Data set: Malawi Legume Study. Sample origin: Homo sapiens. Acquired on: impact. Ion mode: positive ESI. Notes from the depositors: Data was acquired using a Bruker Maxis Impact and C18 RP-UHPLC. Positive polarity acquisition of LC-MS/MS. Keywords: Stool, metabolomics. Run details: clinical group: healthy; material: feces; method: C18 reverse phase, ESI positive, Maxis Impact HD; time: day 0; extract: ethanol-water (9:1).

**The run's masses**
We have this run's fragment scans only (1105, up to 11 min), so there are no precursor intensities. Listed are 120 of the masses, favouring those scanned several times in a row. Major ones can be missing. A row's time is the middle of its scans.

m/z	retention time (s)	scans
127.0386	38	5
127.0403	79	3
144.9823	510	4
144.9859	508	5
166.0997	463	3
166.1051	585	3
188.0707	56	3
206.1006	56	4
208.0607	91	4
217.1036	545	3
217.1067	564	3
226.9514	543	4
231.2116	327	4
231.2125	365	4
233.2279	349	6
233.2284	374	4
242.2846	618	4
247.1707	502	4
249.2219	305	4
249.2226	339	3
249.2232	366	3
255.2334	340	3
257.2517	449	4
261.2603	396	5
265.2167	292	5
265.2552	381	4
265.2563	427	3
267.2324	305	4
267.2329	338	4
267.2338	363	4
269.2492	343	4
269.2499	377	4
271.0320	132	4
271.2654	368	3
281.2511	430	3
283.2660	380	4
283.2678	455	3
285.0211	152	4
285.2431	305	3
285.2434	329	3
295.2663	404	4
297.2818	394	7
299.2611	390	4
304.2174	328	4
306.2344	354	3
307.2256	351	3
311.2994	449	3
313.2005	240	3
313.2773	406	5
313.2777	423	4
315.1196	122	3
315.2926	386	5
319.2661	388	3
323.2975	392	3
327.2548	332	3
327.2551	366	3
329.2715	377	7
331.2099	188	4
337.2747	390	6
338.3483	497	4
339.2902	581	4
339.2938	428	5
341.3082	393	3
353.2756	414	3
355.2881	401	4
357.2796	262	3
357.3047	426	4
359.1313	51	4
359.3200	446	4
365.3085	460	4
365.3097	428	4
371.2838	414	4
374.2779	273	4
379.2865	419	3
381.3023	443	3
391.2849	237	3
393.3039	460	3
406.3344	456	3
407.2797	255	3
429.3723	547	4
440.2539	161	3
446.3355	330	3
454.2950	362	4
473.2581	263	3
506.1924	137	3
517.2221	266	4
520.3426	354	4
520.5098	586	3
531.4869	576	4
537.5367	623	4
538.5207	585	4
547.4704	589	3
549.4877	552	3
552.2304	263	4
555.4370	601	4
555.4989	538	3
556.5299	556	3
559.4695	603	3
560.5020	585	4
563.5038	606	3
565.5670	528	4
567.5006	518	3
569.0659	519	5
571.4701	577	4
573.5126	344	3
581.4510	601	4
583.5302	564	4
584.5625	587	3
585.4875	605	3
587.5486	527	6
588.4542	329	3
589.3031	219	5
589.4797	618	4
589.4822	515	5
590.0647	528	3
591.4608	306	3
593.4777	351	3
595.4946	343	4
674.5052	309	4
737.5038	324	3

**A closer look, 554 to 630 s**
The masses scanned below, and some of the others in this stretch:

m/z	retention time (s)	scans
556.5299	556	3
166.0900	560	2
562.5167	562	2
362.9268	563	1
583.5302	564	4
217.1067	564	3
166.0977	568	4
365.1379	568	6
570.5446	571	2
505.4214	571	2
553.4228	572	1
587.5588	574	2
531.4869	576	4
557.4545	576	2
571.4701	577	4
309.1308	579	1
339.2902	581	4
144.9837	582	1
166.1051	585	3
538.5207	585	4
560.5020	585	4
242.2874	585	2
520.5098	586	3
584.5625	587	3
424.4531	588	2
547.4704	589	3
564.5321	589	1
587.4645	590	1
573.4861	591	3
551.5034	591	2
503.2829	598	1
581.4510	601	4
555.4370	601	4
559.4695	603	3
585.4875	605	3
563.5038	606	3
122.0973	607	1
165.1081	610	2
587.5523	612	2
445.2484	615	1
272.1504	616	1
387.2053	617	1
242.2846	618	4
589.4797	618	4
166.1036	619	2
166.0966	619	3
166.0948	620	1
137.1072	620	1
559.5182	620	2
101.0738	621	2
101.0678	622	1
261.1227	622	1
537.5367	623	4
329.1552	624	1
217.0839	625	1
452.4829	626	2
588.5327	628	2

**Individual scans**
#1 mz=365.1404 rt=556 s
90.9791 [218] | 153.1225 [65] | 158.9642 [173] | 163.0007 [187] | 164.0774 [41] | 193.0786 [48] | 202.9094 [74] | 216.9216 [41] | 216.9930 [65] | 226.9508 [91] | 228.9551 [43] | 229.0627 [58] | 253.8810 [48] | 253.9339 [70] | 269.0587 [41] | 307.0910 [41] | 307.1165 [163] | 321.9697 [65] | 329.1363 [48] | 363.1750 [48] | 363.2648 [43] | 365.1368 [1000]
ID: Best ion formula, uncertain: C20H22NaO5+. This scan alone may not settle the call.

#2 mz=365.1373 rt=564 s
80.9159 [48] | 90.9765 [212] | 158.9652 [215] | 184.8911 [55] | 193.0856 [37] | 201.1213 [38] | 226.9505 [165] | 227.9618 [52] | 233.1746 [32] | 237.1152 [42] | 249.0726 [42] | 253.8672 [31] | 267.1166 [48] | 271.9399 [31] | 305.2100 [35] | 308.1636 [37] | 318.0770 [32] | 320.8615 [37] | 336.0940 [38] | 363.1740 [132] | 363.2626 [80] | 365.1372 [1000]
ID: Best ion formula, uncertain: C20H22NaO5+. This scan alone may not settle the call.

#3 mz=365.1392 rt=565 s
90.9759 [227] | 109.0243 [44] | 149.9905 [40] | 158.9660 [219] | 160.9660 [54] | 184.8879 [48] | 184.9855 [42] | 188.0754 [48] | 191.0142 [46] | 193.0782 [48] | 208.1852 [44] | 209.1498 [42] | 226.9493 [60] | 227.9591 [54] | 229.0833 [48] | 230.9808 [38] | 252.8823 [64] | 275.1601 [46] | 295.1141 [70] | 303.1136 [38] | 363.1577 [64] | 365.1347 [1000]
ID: Best ion formula, uncertain: C20H22NaO5+. This scan alone may not settle the call.

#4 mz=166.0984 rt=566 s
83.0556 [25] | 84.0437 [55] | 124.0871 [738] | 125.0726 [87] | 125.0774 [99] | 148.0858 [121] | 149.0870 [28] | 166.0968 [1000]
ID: C8H12N3O+; most likely C8H11N3O as [M+H]+. No structure assigned. Estimated probability 0.87.
Possible structures for C8H11N3O [M+H]+ (probability):
  N-(2,5-dimethylpyrimidin-4-yl)acetamide, CC(=O)Nc1nc(C)ncc1C (in silico), p=0.09
  CC(=O)Nc1cnc(C)nc1C (in silico), p=0.04
  CC(=O)Nc1nc(C)cnc1C (in silico), p=0.04
  not listed, p=0.83
Assigned peaks:
  166.0968 precursor
  125.0726 C6H9N2O+ (C2H3N lost)
  124.0871 C6H10N3+ (C2H2O lost)
  84.0437 C4H6NO+ (C4H6N2 lost)

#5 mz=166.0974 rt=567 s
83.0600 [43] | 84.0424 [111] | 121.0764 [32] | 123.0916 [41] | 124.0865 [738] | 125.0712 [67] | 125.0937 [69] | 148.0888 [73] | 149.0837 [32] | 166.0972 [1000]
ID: C8H12N3O+; most likely C8H11N3O as [M+H]+. No structure assigned. Estimated probability 0.87.
Possible structures for C8H11N3O [M+H]+ (probability):
  CC(=O)Nc1ccc(C)c(N)n1 (in silico), p=0.08
  CC(=O)Nc1cc(C)cc(N)n1 (in silico), p=0.04
  CC(=O)Nc1nc(N)ccc1C (in silico), p=0.03
  not listed, p=0.85
Assigned peaks:
  166.0972 precursor
  148.0888 C8H10N3+ (H2O lost)
  125.0712 C6H9N2O+ (C2H3N lost)
  124.0865 C6H10N3+ (C2H2O lost)
  123.0916 C7H11N2+ (HNCO lost)
  121.0764 C7H9N2+ (CH3NO lost)
  83.0600 C4H7N2+ (C4H5NO lost)

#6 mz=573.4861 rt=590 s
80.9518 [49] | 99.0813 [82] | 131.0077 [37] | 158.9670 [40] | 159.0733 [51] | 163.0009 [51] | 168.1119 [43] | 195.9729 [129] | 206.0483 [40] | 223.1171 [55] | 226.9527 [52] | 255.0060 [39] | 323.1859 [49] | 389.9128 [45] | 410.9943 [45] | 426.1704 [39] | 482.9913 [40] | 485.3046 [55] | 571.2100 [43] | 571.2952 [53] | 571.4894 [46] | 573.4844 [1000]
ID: Best ion formula, uncertain: C35H66NaO4+. Another ion of the same compound would help confirm this.

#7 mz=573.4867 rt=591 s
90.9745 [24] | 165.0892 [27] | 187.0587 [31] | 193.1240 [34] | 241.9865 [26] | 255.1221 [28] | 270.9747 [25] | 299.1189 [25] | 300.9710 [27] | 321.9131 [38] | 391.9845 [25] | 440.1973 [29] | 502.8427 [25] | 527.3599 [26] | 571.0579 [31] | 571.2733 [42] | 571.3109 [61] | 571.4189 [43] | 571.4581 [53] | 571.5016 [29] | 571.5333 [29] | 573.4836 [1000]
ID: Best ion formula, uncertain: C35H66NaO4+. Another ion of the same compound would help confirm this.

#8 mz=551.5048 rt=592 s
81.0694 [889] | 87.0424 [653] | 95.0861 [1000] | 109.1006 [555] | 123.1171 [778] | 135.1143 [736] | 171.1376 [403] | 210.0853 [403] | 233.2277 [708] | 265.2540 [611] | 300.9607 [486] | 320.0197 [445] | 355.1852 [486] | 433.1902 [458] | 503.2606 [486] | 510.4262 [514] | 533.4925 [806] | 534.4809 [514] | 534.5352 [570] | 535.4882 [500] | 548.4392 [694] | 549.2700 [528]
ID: Best ion formula, uncertain: C35H67O4+.

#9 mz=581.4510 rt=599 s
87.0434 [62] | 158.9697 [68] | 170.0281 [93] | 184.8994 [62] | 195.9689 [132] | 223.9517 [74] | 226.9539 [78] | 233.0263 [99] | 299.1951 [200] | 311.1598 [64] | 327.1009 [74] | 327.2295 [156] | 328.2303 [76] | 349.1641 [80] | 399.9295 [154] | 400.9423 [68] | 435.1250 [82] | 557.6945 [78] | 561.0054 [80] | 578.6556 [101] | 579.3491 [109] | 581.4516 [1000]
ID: Best ion formula, uncertain: C36H62NaO4+. This scan alone may not settle the call.

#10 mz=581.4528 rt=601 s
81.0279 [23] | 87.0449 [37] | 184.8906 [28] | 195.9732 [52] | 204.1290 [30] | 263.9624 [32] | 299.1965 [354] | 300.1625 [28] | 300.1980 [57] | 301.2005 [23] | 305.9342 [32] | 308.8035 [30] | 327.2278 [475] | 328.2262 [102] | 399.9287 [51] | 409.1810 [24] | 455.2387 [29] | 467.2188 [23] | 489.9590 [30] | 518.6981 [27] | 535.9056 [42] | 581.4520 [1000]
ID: Best ion formula, uncertain: C36H62NaO4+. Estimated probability 0.74.
Possible structures for C36H62O4 [M+Na]+ (probability):
  CCCCCC=CCC=CCC=CCC=CCCCC(=O)OC(CCCCCCCCCCCCC)CC(=O)O, p=0.08
  CCCCCC=CCC=CCC=CCC=CCCCC(=O)OC(CCCCCCCCCCCCCC)C(=O)O, p=0.07
  CCCCCC=CCC=CCC=CCC=CCCCC(=O)OC(CCCCCCCC)CCCCCCC(=O)O, p=0.06
  CCCCCC=CCC=CCC=CCC=CCCCC(=O)OC(CCCCCCCCC)CCCCCC(=O)O, p=0.05
  CCCCCC=CCC=CCC=CCC=CCCCC(=O)OC(CCCCC)CCCCCCCCCC(=O)O, p=0.05
  not listed, p=0.69
Assigned peaks:
  581.4520 precursor
  327.2278 C20H32NaO2+
  299.1965 C18H28NaO2+
  87.0449 C4H7O2+

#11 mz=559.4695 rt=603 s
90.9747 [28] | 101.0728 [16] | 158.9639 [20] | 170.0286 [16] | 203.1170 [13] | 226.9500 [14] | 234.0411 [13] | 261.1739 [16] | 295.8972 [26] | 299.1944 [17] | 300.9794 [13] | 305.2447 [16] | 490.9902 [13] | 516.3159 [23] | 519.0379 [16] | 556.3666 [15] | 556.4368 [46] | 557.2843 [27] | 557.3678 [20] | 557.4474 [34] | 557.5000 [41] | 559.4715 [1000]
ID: Best ion formula, uncertain: C36H63O4+. This scan alone may not settle the call.

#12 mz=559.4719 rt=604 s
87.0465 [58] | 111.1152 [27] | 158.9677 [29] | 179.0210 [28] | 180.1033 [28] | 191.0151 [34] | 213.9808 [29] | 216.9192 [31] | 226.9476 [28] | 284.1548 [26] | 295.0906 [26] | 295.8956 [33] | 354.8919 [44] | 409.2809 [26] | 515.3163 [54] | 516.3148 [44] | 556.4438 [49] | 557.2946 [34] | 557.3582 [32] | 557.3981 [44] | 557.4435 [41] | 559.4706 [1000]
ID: Best ion formula, uncertain: C36H63O4+. This scan alone may not settle the call.

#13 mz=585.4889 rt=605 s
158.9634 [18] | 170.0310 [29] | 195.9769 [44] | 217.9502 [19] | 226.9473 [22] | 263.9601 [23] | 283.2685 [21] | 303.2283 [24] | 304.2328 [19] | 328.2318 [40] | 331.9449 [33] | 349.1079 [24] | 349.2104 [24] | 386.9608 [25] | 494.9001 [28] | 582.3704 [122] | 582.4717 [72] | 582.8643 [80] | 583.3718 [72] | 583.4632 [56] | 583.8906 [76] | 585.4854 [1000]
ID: Best ion formula, uncertain: C36H66NaO4+. This scan alone may not settle the call.

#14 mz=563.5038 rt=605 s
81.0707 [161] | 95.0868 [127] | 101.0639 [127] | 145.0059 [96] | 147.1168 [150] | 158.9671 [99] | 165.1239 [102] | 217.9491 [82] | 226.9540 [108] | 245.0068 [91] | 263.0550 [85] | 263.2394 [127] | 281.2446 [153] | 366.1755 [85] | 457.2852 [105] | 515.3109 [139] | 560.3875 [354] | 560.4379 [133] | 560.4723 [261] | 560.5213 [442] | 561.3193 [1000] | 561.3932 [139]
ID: Best ion formula, uncertain: C36H67O4+. This scan alone may not settle the call. Much of the strong signal is not assigned to this ion.

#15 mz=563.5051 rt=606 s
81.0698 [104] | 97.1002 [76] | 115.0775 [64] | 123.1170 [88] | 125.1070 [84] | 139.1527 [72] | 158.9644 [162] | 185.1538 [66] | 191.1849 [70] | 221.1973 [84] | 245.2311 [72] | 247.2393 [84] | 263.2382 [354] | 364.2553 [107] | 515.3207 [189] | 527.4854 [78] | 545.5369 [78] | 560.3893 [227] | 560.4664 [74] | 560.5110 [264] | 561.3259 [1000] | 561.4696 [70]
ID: Best ion formula, uncertain: C36H67O4+. This scan alone may not settle the call. Much of the strong signal is not assigned to this ion.

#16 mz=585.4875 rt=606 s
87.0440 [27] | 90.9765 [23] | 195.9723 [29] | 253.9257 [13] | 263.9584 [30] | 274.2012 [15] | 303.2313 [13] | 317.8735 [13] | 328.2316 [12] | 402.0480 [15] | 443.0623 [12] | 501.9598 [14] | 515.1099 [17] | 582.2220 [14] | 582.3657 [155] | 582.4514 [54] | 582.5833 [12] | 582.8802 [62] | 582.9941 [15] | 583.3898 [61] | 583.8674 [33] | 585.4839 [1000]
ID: Best ion formula, uncertain: C36H66NaO4+. This scan alone may not settle the call.

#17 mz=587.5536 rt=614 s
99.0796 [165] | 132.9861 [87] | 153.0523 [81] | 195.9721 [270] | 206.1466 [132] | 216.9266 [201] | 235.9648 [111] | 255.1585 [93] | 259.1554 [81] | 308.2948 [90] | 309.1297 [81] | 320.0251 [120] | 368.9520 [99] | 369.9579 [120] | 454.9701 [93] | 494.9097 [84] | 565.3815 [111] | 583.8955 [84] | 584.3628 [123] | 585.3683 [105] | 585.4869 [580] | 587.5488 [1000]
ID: Best ion formula, uncertain: C36H72N2NaO2+. Another ion of the same compound would help confirm this. Much of the strong signal is not assigned to this ion.

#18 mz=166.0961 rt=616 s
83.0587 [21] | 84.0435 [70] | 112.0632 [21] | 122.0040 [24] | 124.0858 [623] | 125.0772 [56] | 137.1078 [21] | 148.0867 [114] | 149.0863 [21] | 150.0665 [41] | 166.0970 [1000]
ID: C8H12N3O+; most likely C8H11N3O as [M+H]+. No structure assigned.

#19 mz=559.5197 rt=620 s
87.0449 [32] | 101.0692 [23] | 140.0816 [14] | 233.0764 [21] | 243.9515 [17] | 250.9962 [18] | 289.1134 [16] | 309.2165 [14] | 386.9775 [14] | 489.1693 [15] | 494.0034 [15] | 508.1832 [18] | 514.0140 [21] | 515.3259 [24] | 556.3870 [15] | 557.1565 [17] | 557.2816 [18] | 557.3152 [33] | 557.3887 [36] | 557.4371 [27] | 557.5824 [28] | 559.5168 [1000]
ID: Best ion formula, uncertain: C34H68N2NaO2+. Another ion of the same compound would help confirm this.

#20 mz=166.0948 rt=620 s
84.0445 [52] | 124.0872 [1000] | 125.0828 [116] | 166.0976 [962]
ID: Best ion formula, uncertain: C10H13O2+. What was isolated is the M+1 isotope of that ion. Estimated probability 0.58.

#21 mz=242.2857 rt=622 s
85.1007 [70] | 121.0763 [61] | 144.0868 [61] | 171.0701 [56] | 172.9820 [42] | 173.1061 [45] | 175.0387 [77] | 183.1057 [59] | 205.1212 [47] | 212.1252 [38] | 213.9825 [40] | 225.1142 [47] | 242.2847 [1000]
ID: Best ion formula, uncertain: C16H36N+. This scan alone may not settle the call.

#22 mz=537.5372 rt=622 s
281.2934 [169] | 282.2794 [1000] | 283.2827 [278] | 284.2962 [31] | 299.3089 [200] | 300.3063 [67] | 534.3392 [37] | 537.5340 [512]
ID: [M+H]+ of C34H68N2O2; a weak lead is N-[2-(hexadecanoylamino)ethyl]hexadecanamide, CCCCCCCCCCCCCCCC(=O)NCCNC(=O)CCCCCCCCCCCCCCC or something close to it. Estimated probability 0.65. Class: Fatty Acyls.
Assigned peaks:
  537.5340 precursor
  299.3089 C18H39N2O+
  282.2794 C18H36NO+

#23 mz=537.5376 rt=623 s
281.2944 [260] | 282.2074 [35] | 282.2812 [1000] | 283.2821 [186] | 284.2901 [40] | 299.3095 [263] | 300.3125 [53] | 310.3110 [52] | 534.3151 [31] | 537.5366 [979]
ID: [M+H]+ of C34H68N2O2; a weak lead is N-[2-(hexadecanoylamino)ethyl]hexadecanamide, CCCCCCCCCCCCCCCC(=O)NCCNC(=O)CCCCCCCCCCCCCCC or something close to it. Estimated probability 0.66. Class: Fatty Acyls.
Assigned peaks:
  537.5366 precursor
  310.3110 C20H40NO+
  299.3095 C18H39N2O+
  282.2812 C18H36NO+
  281.2944 C18H37N2+

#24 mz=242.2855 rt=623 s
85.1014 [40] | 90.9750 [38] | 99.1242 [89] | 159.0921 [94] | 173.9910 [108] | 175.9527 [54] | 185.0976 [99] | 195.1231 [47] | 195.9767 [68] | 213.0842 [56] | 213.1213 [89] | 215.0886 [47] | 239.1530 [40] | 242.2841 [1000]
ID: Best ion formula, uncertain: C16H36N+. This scan alone may not settle the call.

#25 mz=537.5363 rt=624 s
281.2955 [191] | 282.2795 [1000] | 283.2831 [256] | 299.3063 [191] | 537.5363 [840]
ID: [M+H]+ of C34H68N2O2; a weak lead is N-[2-(hexadecanoylamino)ethyl]hexadecanamide, CCCCCCCCCCCCCCCC(=O)NCCNC(=O)CCCCCCCCCCCCCCC or something close to it. Estimated probability 0.68.
Assigned peaks:
  537.5363 precursor
  299.3063 C18H39N2O+
  282.2795 C18H36NO+
  281.2955 C18H37N2+

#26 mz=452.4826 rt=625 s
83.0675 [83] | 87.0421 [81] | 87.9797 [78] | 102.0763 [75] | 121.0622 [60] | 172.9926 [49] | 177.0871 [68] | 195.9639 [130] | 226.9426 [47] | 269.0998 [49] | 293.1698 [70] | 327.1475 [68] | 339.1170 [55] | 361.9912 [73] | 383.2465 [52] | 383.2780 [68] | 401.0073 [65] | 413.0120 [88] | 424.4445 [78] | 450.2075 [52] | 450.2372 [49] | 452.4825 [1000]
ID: Best ion formula, uncertain: C30H62NO+. This scan alone may not settle the call.

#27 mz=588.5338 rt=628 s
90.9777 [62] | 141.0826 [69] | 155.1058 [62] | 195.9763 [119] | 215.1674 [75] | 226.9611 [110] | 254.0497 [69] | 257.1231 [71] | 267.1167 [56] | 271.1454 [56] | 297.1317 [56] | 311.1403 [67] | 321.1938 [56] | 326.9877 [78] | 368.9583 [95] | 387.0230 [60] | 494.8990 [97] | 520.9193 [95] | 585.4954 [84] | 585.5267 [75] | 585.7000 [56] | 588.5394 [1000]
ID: Best ion formula, uncertain: C38H70NO3+. This scan alone may not settle the call.

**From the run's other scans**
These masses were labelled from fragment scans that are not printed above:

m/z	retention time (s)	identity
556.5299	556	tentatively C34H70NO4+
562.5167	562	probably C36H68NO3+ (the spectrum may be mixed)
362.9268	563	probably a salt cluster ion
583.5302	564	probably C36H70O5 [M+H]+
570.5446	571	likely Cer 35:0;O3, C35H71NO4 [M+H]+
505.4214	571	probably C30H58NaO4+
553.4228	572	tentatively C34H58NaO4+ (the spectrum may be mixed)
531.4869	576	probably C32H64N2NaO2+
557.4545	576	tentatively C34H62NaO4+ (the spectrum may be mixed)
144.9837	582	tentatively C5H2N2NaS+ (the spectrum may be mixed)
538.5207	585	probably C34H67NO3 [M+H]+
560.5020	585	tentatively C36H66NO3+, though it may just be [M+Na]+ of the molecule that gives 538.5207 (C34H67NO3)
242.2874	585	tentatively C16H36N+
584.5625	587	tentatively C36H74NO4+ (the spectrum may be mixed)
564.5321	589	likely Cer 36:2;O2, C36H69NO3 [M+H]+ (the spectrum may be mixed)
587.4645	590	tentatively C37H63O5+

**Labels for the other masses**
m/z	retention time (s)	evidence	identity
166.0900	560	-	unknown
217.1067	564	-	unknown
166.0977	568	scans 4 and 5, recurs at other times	probably C8H11N3O [M+H]+ (perhaps background, or a peak's tail)
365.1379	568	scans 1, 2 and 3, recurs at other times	tentatively C20H22NaO5+ (perhaps background, or a peak's tail)
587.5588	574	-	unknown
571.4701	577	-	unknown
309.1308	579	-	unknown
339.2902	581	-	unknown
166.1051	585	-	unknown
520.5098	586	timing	probably [M+H-H2O]+ of the molecule that gives 538.5207 (C34H67NO3)
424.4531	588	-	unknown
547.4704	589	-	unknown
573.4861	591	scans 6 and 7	tentatively C35H66NaO4+
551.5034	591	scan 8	tentatively C35H67O4+
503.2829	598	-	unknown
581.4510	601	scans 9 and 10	tentatively C36H62NaO4+
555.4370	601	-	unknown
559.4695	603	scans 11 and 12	tentatively C36H63O4+
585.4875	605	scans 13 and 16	tentatively C36H66NaO4+
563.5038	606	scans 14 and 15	tentatively C36H67O4+ (the spectrum may be mixed)
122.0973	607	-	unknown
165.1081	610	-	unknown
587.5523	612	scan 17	tentatively C36H72N2NaO2+ (the spectrum may be mixed)
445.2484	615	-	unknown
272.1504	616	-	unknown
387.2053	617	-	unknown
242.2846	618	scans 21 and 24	tentatively C16H36N+
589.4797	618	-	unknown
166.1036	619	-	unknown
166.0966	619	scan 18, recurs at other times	probably C8H11N3O [M+H]+ (perhaps background, or a peak's tail)
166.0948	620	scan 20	perhaps an isotope peak of C10H13O2+
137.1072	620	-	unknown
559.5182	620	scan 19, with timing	probably [M+Na]+ of the molecule that gives 537.5367 (tentatively N-[2-(hexadecanoylamino)ethyl]hexadecanamide or an isomer), usually a lab contaminant
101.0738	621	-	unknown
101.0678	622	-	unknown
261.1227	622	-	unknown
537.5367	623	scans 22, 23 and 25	tentatively N-[2-(hexadecanoylamino)ethyl]hexadecanamide or an isomer, C34H68N2O2 [M+H]+, usually a lab contaminant
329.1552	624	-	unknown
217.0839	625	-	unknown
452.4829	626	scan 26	tentatively C30H62NO+
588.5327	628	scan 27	tentatively C38H70NO3+

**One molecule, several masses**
- At 585 s, 2 masses probably come from one molecule, C34H67NO3: 538.5207 [M+H]+ and 520.5098 [M+H-H2O]+.
- At 623 s, 2 masses probably come from one molecule, tentatively N-[2-(hexadecanoylamino)ethyl]hexadecanamide or an isomer (C34H68N2O2), usually a lab contaminant: 537.5367 [M+H]+ and 559.5182 [M+Na]+.